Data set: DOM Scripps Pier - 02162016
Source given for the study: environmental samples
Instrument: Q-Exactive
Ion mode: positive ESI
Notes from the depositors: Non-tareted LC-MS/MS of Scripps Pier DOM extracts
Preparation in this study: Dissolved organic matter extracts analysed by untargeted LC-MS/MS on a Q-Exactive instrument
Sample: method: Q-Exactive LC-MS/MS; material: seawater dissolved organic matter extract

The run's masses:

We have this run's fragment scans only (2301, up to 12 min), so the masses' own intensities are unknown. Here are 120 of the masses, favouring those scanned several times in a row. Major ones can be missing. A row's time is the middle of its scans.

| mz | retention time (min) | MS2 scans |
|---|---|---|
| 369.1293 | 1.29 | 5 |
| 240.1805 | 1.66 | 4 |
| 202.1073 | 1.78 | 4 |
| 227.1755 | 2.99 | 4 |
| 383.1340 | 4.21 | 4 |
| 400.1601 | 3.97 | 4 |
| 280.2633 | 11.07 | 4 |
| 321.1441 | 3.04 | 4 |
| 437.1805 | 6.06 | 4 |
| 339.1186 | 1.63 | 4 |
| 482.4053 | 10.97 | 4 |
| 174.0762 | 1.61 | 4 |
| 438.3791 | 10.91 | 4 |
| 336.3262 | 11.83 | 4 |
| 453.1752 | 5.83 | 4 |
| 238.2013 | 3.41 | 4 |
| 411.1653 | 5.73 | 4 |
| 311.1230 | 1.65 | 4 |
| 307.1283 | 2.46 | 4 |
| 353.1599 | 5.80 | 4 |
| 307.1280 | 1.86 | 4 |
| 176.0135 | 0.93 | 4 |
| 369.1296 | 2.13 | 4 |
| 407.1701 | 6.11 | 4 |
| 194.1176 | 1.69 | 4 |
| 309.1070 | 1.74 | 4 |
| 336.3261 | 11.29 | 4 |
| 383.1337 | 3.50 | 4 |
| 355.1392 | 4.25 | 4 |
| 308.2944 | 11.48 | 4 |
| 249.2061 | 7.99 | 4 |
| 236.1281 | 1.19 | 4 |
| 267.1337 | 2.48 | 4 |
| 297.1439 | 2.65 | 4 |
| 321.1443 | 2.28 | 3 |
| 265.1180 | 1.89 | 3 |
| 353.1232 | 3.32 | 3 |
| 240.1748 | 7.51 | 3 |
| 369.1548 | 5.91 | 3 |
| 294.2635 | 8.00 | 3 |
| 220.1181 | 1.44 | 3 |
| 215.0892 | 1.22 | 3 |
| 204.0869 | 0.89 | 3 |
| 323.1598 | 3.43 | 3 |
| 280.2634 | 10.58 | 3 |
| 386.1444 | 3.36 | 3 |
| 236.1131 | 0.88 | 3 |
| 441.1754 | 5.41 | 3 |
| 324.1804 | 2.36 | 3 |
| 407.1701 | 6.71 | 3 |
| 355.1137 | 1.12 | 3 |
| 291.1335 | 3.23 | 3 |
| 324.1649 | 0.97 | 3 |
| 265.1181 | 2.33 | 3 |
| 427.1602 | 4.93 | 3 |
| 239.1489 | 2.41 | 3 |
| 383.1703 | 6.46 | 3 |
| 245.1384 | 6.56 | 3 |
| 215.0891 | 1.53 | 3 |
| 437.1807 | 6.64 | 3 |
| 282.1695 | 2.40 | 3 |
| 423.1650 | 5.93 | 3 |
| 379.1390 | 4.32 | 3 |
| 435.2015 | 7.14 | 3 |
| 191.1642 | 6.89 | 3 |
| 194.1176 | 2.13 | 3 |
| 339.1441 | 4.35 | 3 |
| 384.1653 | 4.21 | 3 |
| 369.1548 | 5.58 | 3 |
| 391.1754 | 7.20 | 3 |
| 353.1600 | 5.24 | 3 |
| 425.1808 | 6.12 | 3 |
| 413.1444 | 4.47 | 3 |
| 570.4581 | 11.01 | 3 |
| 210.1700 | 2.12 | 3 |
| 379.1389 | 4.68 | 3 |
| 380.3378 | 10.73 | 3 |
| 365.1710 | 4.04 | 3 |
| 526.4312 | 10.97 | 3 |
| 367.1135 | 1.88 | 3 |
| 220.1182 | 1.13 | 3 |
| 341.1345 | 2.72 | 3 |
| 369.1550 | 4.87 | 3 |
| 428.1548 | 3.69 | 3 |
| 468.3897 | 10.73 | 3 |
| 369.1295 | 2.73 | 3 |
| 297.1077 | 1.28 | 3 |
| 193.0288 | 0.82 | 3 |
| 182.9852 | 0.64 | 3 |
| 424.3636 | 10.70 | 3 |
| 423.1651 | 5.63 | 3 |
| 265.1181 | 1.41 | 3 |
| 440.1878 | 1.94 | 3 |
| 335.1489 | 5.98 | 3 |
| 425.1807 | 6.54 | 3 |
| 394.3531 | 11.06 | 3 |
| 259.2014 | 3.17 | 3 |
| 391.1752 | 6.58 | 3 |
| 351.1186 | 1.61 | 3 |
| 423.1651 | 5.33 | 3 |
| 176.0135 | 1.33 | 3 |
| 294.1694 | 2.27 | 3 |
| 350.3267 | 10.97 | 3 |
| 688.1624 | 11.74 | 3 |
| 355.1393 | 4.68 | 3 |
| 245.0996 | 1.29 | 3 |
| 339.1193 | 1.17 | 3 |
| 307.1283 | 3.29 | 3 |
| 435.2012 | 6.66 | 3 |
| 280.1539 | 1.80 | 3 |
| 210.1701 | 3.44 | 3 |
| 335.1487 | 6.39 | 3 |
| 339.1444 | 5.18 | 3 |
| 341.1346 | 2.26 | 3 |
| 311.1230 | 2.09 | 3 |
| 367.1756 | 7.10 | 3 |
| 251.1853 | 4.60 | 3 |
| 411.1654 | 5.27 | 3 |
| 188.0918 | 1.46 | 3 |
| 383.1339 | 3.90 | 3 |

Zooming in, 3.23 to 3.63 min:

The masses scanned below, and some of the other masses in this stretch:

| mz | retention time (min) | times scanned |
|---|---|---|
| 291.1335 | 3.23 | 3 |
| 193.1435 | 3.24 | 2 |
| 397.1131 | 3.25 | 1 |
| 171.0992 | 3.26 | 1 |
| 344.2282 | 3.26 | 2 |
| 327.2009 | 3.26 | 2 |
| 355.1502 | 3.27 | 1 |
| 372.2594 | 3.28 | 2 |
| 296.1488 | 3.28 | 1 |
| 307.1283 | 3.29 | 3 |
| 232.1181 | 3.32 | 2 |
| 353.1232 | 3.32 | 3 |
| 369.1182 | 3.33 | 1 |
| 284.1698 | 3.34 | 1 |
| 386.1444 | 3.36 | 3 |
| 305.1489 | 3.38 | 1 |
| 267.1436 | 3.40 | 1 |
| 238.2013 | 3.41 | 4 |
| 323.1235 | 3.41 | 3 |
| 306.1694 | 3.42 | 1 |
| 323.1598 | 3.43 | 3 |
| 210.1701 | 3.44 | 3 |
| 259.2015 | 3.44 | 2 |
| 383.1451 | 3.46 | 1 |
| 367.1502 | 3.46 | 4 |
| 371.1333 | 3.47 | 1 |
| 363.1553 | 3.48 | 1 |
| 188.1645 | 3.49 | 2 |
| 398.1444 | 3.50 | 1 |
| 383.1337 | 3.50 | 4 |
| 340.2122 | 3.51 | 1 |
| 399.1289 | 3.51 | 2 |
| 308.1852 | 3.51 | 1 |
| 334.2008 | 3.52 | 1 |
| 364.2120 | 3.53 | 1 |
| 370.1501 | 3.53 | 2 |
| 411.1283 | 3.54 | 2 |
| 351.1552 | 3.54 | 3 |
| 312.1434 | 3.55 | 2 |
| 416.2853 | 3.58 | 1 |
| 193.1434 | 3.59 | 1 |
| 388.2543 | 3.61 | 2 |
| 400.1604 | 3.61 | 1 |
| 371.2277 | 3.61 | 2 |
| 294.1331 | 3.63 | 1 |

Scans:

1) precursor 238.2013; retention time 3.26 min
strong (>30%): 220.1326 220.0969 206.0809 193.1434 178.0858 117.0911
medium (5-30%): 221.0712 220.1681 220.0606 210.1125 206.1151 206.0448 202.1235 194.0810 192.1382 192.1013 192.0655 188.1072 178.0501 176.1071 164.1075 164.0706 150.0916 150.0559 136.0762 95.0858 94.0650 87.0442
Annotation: Tentative composition C11H28NO4+. This scan alone may not settle the call.

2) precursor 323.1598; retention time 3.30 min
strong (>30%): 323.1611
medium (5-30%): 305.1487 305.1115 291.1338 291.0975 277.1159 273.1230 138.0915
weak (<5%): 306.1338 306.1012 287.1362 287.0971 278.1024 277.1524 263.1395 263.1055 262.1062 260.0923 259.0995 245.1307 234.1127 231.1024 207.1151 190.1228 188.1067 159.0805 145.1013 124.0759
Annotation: Tentative composition C16H23N2O5+.
Annotated peaks:
323.1611 C16H23N2O5+ (precursor)
306.1338 C16H20NO5+
291.1338 C15H19N2O4+
278.1024 C14H16NO5+
273.1230 C15H17N2O3+
263.1395 C14H19N2O3+
260.0923 C14H14NO4+
234.1127 C13H16NO3+
231.1024 C14H15O3+
190.1228 C12H16NO+
188.1067 C12H14NO+
159.0805 C11H11O+
145.1013 C11H13+
138.0915 C8H12NO+
124.0759 C7H10NO+

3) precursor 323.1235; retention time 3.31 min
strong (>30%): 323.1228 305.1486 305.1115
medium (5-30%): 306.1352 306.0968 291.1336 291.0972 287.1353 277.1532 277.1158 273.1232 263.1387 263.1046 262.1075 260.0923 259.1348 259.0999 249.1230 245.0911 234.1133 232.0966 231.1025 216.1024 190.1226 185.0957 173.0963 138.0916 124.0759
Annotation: Tentative composition C15H19N2O6+.

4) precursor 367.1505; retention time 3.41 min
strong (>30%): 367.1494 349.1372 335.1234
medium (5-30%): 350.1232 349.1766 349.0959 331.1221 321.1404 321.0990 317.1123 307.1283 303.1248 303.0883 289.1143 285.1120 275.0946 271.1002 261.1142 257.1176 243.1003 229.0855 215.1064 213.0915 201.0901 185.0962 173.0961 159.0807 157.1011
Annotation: Neutral losses: NH3 to 350.1232, CH4O to 335.1234, C2H4O2 to 307.1283. Fragments with one fitting formula: 157.1011 C12H13+. No formula scored well. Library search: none.

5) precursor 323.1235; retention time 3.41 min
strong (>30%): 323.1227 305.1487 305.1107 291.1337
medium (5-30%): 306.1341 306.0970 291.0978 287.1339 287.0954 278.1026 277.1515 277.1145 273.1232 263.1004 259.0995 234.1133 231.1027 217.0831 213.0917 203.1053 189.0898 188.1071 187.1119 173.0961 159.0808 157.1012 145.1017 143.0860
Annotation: Tentative composition C15H19N2O6+.

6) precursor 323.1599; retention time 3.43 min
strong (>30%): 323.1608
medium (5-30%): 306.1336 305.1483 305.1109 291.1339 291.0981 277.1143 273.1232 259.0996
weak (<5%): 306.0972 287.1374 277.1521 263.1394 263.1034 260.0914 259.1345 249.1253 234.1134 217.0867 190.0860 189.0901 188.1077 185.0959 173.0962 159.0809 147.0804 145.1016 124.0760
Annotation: Tentative composition C16H23N2O5+.
Annotated peaks:
323.1608 C16H23N2O5+ (precursor)
306.1336 C16H20NO5+
291.1339 C15H19N2O4+
273.1232 C15H17N2O3+
263.1394 C14H19N2O3+
263.1034 C13H15N2O4+
260.0914 C14H14NO4+
234.1134 C13H16NO3+
217.0867 C13H13O3+
190.0860 C11H12NO2+
188.1077 C12H14NO+
185.0959 C13H13O+
173.0962 C12H13O+
159.0809 C11H11O+
147.0804 C10H11O+
145.1016 C11H13+
124.0760 C7H10NO+

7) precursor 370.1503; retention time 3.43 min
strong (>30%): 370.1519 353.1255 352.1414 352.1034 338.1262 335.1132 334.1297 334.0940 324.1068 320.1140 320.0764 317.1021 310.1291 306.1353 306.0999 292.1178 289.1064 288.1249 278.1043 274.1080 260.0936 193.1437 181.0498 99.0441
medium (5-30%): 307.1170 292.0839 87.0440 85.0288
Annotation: Tentative composition C17H24NO8+.

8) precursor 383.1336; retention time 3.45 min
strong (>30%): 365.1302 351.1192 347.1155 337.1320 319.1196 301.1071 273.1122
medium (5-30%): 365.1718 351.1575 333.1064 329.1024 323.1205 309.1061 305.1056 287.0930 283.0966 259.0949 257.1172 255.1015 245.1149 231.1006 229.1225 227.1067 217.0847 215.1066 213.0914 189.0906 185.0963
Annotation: Neutral losses: 3 H2O to 329.1024. No formula scored well. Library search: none.

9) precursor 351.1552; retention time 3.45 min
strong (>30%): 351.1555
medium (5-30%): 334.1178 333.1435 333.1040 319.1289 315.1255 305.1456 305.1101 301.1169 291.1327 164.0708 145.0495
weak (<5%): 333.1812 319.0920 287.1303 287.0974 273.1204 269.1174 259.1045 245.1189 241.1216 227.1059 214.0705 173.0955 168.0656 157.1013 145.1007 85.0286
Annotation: Ion C17H23N2O6+, likely [M+H]+ of C17H22N2O6; structure open.

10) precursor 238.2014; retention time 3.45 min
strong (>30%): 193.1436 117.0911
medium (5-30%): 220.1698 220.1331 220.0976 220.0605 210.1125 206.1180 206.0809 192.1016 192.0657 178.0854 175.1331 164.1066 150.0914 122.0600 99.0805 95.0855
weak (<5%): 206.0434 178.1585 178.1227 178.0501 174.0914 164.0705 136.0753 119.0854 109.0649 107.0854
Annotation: Tentative composition C11H28NO4+.
Annotated peaks:
193.1436 C9H21O4+
175.1331 C9H19O3+
117.0911 C6H13O2+
107.0854 C8H11+
99.0805 C6H11O+
95.0855 C7H11+

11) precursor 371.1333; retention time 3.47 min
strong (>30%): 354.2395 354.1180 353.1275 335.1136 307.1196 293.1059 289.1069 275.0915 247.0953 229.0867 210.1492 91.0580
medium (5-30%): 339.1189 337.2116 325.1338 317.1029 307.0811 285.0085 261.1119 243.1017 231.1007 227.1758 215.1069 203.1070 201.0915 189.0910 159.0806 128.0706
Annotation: Tentative composition C17H23O9+.
Annotated peaks:
335.1136 C17H19O7+
317.1029 C17H17O6+
307.0811 C15H15O7+
289.1069 C16H17O5+
275.0915 C15H15O5+
261.1119 C15H17O4+
243.1017 C15H15O3+
229.0867 C14H13O3+
215.1069 C14H15O2+
203.1070 C13H15O2+
201.0915 C13H13O2+
189.0910 C12H13O2+
159.0806 C11H11O+

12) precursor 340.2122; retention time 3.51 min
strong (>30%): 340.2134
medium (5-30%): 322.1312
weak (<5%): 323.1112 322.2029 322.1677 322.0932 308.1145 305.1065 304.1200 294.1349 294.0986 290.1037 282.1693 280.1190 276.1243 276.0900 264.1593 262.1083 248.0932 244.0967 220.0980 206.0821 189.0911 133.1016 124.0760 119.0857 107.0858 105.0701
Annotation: Neutral losses: H2O to 322.2029. Fragments with one fitting formula: 133.1016 C10H13+, 124.0760 C7H10NO+, 119.0857 C9H11+, 107.0858 C8H11+, 105.0701 C8H9+. No formula scored well. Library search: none.

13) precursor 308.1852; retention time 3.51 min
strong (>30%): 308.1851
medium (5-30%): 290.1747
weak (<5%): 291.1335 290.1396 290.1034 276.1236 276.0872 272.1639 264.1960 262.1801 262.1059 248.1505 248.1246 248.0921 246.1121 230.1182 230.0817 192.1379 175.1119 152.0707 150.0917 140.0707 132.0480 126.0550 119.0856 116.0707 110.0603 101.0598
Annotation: Tentative composition C17H26NO4+.
Annotated peaks:
308.1851 C17H26NO4+ (precursor)
290.1747 C17H24NO3+
272.1639 C17H22NO2+
264.1960 C16H26NO2+
262.1801 C16H24NO2+
246.1121 C14H16NO3+
230.1182 C14H16NO2+
192.1379 C12H18NO+
175.1119 C12H15O+
152.0707 C8H10NO2+
150.0917 C9H12NO+
140.0707 C7H10NO2+
126.0550 C6H8NO2+
119.0856 C9H11+
116.0707 C5H10NO2+
110.0603 C6H8NO+
101.0598 C5H9O2+

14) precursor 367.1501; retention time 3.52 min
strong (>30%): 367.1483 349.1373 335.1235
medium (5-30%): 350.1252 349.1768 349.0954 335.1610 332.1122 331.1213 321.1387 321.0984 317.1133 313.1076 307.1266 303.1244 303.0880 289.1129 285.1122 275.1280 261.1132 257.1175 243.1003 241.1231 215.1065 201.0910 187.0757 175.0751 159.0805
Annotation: Neutral losses: CH4O to 335.1235, H2O + NH3 to 332.1122. No formula scored well. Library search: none.

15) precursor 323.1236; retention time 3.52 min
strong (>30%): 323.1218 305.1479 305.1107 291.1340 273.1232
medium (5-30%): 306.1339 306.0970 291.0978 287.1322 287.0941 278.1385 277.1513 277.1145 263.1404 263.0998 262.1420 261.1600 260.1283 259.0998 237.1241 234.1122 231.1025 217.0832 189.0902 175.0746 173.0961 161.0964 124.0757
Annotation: Neutral losses: NH3 to 306.0970, CH4O to 291.0978, C3H2O3 to 237.1241. Fragments with one fitting formula: 124.0757 C7H10NO+. No formula scored well. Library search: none.

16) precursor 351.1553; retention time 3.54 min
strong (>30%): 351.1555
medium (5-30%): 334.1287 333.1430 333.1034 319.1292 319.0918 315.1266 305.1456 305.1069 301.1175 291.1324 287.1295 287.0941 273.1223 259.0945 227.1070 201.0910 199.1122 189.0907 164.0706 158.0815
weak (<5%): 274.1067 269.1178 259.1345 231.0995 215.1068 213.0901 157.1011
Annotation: Tentative composition C17H23N2O6+.
Annotated peaks:
351.1555 C17H23N2O6+ (precursor)
334.1287 C17H20NO6+
319.1292 C16H19N2O5+
301.1175 C16H17N2O4+
227.1070 C15H15O2+
215.1068 C14H15O2+
201.0910 C13H13O2+
199.1122 C14H15O+
189.0907 C12H13O2+
164.0706 C9H10NO2+
158.0815 C7H12NO3+
157.1011 C12H13+

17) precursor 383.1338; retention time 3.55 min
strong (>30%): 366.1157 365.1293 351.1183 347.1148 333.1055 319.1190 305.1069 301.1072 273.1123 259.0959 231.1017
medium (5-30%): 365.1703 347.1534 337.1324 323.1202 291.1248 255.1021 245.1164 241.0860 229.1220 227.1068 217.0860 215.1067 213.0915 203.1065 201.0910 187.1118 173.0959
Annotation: Neutral losses: CH2O2 + H2O to 319.1190. No formula scored well. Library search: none.

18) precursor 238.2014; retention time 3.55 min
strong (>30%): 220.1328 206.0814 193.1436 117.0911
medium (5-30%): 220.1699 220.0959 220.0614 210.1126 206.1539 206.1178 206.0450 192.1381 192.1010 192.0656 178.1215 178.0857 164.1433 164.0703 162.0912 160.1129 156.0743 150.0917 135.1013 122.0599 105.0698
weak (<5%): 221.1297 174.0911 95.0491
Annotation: Tentative composition C11H28NO4+.

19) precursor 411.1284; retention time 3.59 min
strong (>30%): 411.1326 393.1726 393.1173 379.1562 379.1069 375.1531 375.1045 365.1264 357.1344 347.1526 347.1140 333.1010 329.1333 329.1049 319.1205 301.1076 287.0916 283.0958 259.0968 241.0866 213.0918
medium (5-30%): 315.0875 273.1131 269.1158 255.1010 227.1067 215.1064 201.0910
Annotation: Neutral losses: H2O to 393.1173, HCl to 375.1531. No formula scored well. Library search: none.

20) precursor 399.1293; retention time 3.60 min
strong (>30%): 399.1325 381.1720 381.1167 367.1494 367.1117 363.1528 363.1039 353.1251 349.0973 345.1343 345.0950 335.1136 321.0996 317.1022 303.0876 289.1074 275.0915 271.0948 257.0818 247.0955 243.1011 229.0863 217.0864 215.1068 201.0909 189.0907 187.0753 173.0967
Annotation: Likely calcium adduct ion: CaC15H28O8Na+.

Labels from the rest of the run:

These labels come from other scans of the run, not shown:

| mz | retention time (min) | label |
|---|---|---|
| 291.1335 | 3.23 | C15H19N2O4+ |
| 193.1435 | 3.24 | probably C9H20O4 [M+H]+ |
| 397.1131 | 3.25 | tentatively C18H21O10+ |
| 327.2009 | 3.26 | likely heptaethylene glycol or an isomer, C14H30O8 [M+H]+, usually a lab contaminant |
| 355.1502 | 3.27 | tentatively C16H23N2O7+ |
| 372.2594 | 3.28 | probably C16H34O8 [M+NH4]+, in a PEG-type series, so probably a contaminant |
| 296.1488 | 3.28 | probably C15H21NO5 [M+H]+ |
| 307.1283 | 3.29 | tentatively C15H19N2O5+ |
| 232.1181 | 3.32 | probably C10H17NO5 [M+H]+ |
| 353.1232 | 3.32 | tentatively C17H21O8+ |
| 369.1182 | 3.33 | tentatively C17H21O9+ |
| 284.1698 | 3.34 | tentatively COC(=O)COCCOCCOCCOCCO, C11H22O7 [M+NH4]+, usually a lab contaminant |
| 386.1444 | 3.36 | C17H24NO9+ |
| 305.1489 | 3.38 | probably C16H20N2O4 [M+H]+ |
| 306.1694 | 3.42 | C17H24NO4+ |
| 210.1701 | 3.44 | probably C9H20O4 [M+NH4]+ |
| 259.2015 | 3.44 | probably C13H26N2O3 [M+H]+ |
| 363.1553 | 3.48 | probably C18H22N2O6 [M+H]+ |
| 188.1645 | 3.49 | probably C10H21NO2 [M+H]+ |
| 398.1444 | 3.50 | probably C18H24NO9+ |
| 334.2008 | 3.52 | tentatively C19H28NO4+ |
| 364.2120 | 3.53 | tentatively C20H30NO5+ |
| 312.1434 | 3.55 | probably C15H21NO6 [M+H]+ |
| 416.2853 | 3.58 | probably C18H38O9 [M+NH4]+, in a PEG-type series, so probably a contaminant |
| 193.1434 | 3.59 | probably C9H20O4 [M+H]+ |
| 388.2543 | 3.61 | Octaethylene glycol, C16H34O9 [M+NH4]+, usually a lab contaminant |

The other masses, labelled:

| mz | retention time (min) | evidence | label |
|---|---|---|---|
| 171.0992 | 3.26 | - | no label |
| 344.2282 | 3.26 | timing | probably [M+NH4]+ of the molecule that gives 327.2009 (likely heptaethylene glycol or an isomer), usually a lab contaminant |
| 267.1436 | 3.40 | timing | probably [M+H]+ of the molecule that gives 284.1698 (tentatively COC(=O)COCCOCCOCCOCCO), usually a lab contaminant |
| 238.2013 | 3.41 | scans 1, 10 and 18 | tentatively C11H28NO4+ |
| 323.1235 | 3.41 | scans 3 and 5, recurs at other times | tentatively C15H19N2O6+ (perhaps background, or a peak's tail) |
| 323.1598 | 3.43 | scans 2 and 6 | tentatively C16H23N2O5+ |
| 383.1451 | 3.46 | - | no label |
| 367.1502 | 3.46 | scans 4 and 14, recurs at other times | no label (perhaps background, or a peak's tail) |
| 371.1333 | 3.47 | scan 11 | tentatively C17H23O9+ |
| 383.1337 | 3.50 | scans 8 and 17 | no label |
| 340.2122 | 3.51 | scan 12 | no label |
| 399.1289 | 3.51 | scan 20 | probably a calcium adduct ion |
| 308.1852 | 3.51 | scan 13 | tentatively C17H26NO4+ |
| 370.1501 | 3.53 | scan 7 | tentatively C17H24NO8+ |
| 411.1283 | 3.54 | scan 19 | no label |
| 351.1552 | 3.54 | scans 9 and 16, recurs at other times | probably C17H22N2O6 [M+H]+ (perhaps background, or a peak's tail) |
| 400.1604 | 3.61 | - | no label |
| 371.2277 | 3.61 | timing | probably [M+H]+ of the molecule that gives 388.2543 (Octaethylene glycol), usually a lab contaminant |
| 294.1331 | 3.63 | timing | probably [M+H-H2O]+ of the molecule that gives 312.1434 (C15H21NO6) |

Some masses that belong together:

- At 3.26 min, 2 masses probably come from one molecule, likely heptaethylene glycol or an isomer (C14H30O8), usually a lab contaminant: 327.2009 [M+H]+ and 344.2282 [M+NH4]+.
- At 3.34 min, 2 masses probably come from one molecule, tentatively COC(=O)COCCOCCOCCOCCO (C11H22O7), usually a lab contaminant: 284.1698 [M+NH4]+ and 267.1436 [M+H]+.
- At 3.55 min, 2 masses probably come from one molecule, C15H21NO6: 312.1434 [M+H]+ and 294.1331 [M+H-H2O]+.
- At 3.61 min, 2 masses probably come from one molecule, Octaethylene glycol (C16H34O9), usually a lab contaminant: 388.2543 [M+NH4]+ and 371.2277 [M+H]+.